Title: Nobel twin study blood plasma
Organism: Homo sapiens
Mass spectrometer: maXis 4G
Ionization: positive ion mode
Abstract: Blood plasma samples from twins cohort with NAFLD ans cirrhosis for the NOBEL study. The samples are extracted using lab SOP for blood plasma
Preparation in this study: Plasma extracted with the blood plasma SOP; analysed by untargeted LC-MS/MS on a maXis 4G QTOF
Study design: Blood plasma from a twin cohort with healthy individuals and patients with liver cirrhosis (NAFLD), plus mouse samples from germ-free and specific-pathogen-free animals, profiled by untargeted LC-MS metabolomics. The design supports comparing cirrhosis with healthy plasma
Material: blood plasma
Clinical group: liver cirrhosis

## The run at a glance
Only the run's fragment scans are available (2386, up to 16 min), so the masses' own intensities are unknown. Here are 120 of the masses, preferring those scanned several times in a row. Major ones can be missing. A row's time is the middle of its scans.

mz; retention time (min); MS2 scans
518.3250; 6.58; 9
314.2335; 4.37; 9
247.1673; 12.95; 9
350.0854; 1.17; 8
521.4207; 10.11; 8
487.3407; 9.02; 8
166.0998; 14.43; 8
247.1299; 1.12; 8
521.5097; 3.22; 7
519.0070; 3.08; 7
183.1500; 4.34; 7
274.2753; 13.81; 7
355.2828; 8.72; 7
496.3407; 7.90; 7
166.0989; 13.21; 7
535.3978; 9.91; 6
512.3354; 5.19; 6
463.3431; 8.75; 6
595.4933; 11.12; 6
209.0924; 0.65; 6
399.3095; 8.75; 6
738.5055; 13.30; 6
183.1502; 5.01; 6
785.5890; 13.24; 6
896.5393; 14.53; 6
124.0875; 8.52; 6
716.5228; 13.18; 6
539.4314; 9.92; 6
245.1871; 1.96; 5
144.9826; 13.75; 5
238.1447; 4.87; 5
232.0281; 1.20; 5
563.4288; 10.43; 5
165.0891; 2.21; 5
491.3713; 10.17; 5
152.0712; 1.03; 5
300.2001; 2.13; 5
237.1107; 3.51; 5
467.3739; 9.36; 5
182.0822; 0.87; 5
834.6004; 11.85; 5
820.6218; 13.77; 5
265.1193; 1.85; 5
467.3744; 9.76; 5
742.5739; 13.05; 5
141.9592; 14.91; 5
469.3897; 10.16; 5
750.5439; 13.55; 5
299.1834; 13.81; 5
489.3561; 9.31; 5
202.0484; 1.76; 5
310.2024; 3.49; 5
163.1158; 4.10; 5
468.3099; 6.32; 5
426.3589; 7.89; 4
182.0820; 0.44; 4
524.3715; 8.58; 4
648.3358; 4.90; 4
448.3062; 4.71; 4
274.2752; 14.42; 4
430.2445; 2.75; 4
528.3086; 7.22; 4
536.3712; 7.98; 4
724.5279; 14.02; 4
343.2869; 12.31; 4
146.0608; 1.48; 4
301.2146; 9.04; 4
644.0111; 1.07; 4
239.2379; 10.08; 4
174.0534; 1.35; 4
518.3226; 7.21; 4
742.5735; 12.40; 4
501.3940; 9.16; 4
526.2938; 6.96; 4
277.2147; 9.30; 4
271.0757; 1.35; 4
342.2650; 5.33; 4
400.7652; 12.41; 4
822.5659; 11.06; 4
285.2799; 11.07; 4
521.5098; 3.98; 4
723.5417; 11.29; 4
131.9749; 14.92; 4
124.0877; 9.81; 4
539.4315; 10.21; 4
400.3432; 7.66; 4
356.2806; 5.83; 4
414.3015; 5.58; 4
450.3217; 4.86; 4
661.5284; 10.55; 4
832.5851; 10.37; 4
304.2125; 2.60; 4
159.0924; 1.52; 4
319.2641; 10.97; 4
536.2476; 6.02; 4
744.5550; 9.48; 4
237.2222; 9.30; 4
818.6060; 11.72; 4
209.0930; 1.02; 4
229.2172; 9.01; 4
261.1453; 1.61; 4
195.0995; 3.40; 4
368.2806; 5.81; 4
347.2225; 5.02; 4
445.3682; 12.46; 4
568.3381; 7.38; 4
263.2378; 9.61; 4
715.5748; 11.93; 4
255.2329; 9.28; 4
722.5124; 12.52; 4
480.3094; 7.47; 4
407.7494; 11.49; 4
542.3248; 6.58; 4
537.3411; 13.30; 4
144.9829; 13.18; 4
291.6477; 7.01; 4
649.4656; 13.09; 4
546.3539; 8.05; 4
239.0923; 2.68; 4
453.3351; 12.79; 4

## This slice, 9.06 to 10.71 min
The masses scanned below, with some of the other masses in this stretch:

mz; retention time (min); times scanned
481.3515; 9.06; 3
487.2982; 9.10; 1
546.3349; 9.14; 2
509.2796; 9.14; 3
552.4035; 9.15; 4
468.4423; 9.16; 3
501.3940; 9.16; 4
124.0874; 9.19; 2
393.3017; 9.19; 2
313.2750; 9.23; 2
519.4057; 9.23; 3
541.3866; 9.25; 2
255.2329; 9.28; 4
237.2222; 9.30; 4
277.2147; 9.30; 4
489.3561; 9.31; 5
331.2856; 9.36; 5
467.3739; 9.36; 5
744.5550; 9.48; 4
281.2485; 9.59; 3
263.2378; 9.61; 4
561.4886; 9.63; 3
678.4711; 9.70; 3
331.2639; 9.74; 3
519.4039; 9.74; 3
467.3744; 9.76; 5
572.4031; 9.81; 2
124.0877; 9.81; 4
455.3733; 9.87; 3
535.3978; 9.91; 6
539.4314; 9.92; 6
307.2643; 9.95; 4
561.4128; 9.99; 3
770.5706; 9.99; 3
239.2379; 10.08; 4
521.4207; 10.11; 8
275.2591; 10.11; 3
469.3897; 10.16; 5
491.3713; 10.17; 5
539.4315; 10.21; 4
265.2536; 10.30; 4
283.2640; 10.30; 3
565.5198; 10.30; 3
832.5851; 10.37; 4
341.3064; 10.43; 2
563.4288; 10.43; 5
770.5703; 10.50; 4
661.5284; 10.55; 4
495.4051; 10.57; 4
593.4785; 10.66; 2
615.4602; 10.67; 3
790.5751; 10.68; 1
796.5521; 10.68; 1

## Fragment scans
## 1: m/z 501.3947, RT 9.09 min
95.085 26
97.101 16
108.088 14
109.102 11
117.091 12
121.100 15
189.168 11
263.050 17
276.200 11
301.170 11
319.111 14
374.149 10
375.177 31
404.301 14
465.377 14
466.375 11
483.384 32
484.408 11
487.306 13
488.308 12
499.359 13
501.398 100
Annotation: Ion formula C32H53O4+; adduct and structure open.

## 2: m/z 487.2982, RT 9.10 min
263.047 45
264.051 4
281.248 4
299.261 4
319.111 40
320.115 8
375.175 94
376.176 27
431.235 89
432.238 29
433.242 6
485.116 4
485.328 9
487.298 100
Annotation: [M+H]+ of C29H43O4P; best candidate, uncertain: CC(C)(C)c1cc2c(c(C(C)(C)C)c1)OP(=O)(O)Oc1c(cc(C(C)(C)C)cc1C(C)(C)C)C2. (p = 0.56).
Assigned peaks:
  263.047: C13H12O4P+
  319.111: C17H20O4P+ (C12H24 lost)
  375.175: C21H28O4P+ (C8H16 lost)
  431.235: C25H36O4P+ (C4H8 lost)
  487.298: C29H44O4P+ precursor
Structure candidates for C29H43O4P [M+H]+, most likely first:
  CC(C)(C)c1cc2c(c(C(C)(C)C)c1)OP(=O)(O)Oc1c(cc(C(C)(C)C)cc1C(C)(C)C)C2, p=56%
  COP1(=O)Oc2c(cc(C(C)(C)C)cc2C(C)(C)C)-c2cc(C(C)(C)C)cc(C(C)(C)C)c2O1, p=3%
  CC(C)(C)c1cc(C(C)(C)C)c2cc1Cc1cc(c(C(C)(C)C)cc1C(C)(C)C)OP(=O)(O)O2, p=3%
  other, p=38%

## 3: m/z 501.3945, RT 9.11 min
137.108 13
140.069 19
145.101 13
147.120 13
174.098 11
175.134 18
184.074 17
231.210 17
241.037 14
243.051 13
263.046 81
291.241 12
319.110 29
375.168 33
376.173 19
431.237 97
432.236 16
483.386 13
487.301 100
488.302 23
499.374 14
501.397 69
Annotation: Ion formula probably C32H53O4+. Much of the strong signal is not assigned to this ion.

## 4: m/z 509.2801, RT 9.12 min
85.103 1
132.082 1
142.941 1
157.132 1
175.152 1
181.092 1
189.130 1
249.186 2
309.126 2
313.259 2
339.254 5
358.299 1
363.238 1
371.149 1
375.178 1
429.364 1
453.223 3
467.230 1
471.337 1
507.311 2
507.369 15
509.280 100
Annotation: Comes out with scan 2, and together they fit one molecule, C29H43O4P, as [M+H]+ there and [M+Na]+ here. So this ion is probably C29H43NaO4P+.

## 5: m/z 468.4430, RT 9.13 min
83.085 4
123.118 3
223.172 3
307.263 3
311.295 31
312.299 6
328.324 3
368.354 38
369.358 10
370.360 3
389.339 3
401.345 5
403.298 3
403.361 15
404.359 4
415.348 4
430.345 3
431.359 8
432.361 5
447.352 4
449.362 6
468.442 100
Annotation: Ion formula probably C29H58NO3+. (p = 0.89).
Assigned peaks:
  83.085: C6H11+
  123.118: C9H15+
  311.295: C20H39O2+ (C9H19NO lost)
  368.354: C23H46NO2+ (C6H12O lost)
  468.442: C29H58NO3+ precursor

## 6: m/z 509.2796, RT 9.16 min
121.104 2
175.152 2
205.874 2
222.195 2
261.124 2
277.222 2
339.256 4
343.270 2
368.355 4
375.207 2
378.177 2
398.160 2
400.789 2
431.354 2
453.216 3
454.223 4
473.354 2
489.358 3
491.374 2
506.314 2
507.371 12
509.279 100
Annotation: Appears at about the same time as scan 2, and together they fit one molecule, C29H43O4P, as [M+H]+ there and [M+Na]+ here. So this ion is probably C29H43NaO4P+.

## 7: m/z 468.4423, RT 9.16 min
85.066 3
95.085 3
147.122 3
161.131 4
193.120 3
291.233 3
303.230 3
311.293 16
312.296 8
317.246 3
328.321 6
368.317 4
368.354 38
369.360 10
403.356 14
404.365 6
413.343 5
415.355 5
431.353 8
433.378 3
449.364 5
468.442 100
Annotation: Ion formula probably C29H58NO3+.

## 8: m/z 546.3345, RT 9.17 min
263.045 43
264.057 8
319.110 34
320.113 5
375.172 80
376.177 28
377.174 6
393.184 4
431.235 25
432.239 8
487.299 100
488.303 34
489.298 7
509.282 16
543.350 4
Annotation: Ranked ion formulas (unconfirmed): C33H44N3O4+ 0.17.

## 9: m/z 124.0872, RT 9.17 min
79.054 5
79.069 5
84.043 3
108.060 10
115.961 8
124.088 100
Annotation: Likely formula C6H9N3 ([M+H]+, ion C6H10N3+).

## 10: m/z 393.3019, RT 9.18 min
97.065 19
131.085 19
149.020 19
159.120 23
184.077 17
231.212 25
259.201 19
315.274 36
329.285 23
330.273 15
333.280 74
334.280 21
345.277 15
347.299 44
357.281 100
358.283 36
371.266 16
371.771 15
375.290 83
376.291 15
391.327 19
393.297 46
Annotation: Ion formula C24H41O4+; adduct and structure open.

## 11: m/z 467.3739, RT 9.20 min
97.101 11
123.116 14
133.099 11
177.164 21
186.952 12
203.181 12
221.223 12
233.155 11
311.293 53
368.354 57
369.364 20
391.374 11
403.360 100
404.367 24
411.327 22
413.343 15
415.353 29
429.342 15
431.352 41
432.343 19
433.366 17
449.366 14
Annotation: Ion formula probably C28H51O5+.

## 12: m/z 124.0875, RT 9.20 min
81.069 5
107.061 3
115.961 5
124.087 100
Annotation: Likely formula C6H9N3 ([M+H]+, ion C6H10N3+).

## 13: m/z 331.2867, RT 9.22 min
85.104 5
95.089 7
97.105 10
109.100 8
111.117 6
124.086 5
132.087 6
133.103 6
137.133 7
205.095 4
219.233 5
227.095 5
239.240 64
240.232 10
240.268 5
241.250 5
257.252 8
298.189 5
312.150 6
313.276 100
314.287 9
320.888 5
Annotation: A weak lead: MG 16:0, C19H38O4, [M+H]+. (p = 0.58).
Assigned peaks:
  111.117: C8H15+
  137.133: C10H17+
  313.276: C19H37O3+ (H2O lost)

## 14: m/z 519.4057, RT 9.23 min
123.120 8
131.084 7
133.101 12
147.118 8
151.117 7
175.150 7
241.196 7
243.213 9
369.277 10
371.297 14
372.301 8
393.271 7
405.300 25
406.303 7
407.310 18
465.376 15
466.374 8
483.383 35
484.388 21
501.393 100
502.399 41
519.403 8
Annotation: Ion formula probably C32H55O5+. (p = 0.80).
Assigned peaks:
  133.101: C10H13+
  147.118: C11H15+
  241.196: C18H25+
  243.213: C18H27+
  371.297: C25H39O2+ (C7H16O3 lost)
  405.300: C25H41O4+ (C7H14O lost)
  465.376: C32H49O2+ (3 H2O lost)
  483.383: C32H51O3+ (2 H2O lost)
  501.393: C32H53O4+ (H2O lost)
  519.403: C32H55O5+ precursor

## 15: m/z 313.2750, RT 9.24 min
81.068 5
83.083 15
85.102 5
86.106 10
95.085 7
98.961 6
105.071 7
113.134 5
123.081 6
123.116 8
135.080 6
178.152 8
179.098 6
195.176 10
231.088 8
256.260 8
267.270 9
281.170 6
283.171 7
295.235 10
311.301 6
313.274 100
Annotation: Ion formula probably C19H37O3+.

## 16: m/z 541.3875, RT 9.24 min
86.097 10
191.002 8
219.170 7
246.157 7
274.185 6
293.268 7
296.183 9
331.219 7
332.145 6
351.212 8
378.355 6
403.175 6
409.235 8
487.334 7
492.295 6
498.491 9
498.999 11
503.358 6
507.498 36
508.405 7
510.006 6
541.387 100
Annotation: Fragments with one fitting formula: 86.097 C5H12N+. Possible markers: 86.097 (leucine or isoleucine immonium).

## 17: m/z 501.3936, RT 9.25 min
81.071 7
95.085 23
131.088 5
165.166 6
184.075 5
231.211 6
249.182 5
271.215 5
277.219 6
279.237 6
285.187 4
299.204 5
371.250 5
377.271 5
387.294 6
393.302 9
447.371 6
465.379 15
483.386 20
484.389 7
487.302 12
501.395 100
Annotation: Ion formula probably C32H53O4+.

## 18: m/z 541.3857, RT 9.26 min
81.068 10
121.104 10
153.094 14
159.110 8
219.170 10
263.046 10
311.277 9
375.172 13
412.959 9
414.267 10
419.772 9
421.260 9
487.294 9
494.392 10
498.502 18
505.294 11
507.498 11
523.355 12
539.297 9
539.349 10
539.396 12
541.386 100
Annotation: Ion formula probably C32H54NaO5+. Another ion of the same compound would help confirm this.

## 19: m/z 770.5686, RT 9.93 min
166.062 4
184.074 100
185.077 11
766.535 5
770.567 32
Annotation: Likely formula C43H80NO8P ([M+H]+, ion C43H81NO8P+). (p = 0.85). Likely class: Glycerophospholipids.
Assigned peaks:
  184.074: C5H15NO4P+
  770.567: C43H81NO8P+ precursor

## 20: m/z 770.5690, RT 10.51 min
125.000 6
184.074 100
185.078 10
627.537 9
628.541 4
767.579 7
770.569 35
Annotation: Ion formula probably C43H81NO8P+. (p = 0.88).
Assigned peaks:
  125.000: C2H6O4P+
  184.074: C5H15NO4P+
  627.537: C41H71O4+
  770.569: C43H81NO8P+ precursor

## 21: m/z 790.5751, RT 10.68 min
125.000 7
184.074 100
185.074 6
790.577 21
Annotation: Likely the lipid PC O-38:7 (C46H80NO7P, [M+H]+). (p = 0.90).
Assigned peaks:
  125.000: C2H6O4P+
  184.074: C5H15NO4P+
  790.577: C46H81NO7P+ precursor

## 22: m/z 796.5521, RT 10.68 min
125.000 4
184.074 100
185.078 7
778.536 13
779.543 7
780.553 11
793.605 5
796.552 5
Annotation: Likely the lipid PC 36:5;O (C44H78NO9P, [M+H]+). This scan alone may not settle the call. (p = 0.83).
Assigned peaks:
  125.000: C2H6O4P+
  184.074: C5H15NO4P+
  796.552: C44H79NO9P+ precursor

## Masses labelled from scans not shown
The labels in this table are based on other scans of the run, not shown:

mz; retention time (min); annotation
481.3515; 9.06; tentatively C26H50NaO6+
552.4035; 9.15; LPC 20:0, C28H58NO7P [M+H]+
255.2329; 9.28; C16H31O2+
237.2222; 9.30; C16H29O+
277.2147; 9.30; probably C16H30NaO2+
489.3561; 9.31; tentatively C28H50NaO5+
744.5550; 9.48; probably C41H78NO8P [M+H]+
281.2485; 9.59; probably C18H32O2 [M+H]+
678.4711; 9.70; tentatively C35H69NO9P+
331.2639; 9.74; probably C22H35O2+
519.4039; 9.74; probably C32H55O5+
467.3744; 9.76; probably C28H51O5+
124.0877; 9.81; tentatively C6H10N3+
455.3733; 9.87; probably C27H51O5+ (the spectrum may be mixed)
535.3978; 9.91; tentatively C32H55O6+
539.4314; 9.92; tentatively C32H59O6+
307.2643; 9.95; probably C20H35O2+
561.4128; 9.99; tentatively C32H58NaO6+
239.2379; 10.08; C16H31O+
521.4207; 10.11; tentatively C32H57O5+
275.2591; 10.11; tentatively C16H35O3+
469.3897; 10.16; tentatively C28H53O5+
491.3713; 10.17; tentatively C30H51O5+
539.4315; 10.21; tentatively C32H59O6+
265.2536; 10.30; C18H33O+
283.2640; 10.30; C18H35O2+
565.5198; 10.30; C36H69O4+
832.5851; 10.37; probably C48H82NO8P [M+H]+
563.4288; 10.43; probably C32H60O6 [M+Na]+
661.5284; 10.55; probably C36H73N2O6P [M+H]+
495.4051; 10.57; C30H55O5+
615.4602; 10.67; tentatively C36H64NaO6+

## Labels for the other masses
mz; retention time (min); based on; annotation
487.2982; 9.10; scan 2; tentatively CC(C)(C)c1cc2c(c(C(C)(C)C)c1)OP(=O)(O)Oc1c(cc(C(C)(C)C)cc1C(C)(C)C)C2, C29H43O4P [M+H]+, usually a lab contaminant
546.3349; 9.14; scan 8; unlabelled
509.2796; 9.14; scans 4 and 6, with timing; probably [M+Na]+ of the molecule that gives 487.2982 (C29H43O4P), usually a lab contaminant
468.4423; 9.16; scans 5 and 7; tentatively C29H58NO3+
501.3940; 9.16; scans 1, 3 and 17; probably C32H53O4+
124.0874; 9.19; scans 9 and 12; probably C6H9N3 [M+H]+
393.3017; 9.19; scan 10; probably C24H41O4+
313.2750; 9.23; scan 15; tentatively C19H37O3+
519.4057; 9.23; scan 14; tentatively C32H55O5+
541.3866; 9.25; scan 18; tentatively C32H54NaO5+
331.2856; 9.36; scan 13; tentatively MG 16:0, C19H38O4 [M+H]+
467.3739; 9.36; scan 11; tentatively C28H51O5+
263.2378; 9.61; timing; probably [M+H-H2O]+ of the molecule that gives 281.2485 (C18H32O2)
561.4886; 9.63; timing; probably [2M+H]+ of the molecule that gives 281.2485 (C18H32O2)
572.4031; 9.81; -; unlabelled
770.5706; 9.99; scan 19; probably C43H80NO8P [M+H]+
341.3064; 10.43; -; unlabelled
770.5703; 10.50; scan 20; tentatively C43H81NO8P+
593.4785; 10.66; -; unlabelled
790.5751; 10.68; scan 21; likely PC O-38:7, C46H80NO7P [M+H]+
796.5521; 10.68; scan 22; likely PC 36:5;O, C44H78NO9P [M+H]+

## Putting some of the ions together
- At 9.10 min, 2 masses probably come from one molecule, tentatively CC(C)(C)c1cc2c(c(C(C)(C)C)c1)OP(=O)(O)Oc1c(cc(C(C)(C)C)cc1C(C)(C)C)C2 (C29H43O4P), usually a lab contaminant: 487.2982 [M+H]+ and 509.2796 [M+Na]+.
- At 9.59 min, 3 masses probably come from one molecule, C18H32O2: 281.2485 [M+H]+, 263.2378 [M+H-H2O]+ and 561.4886 [2M+H]+.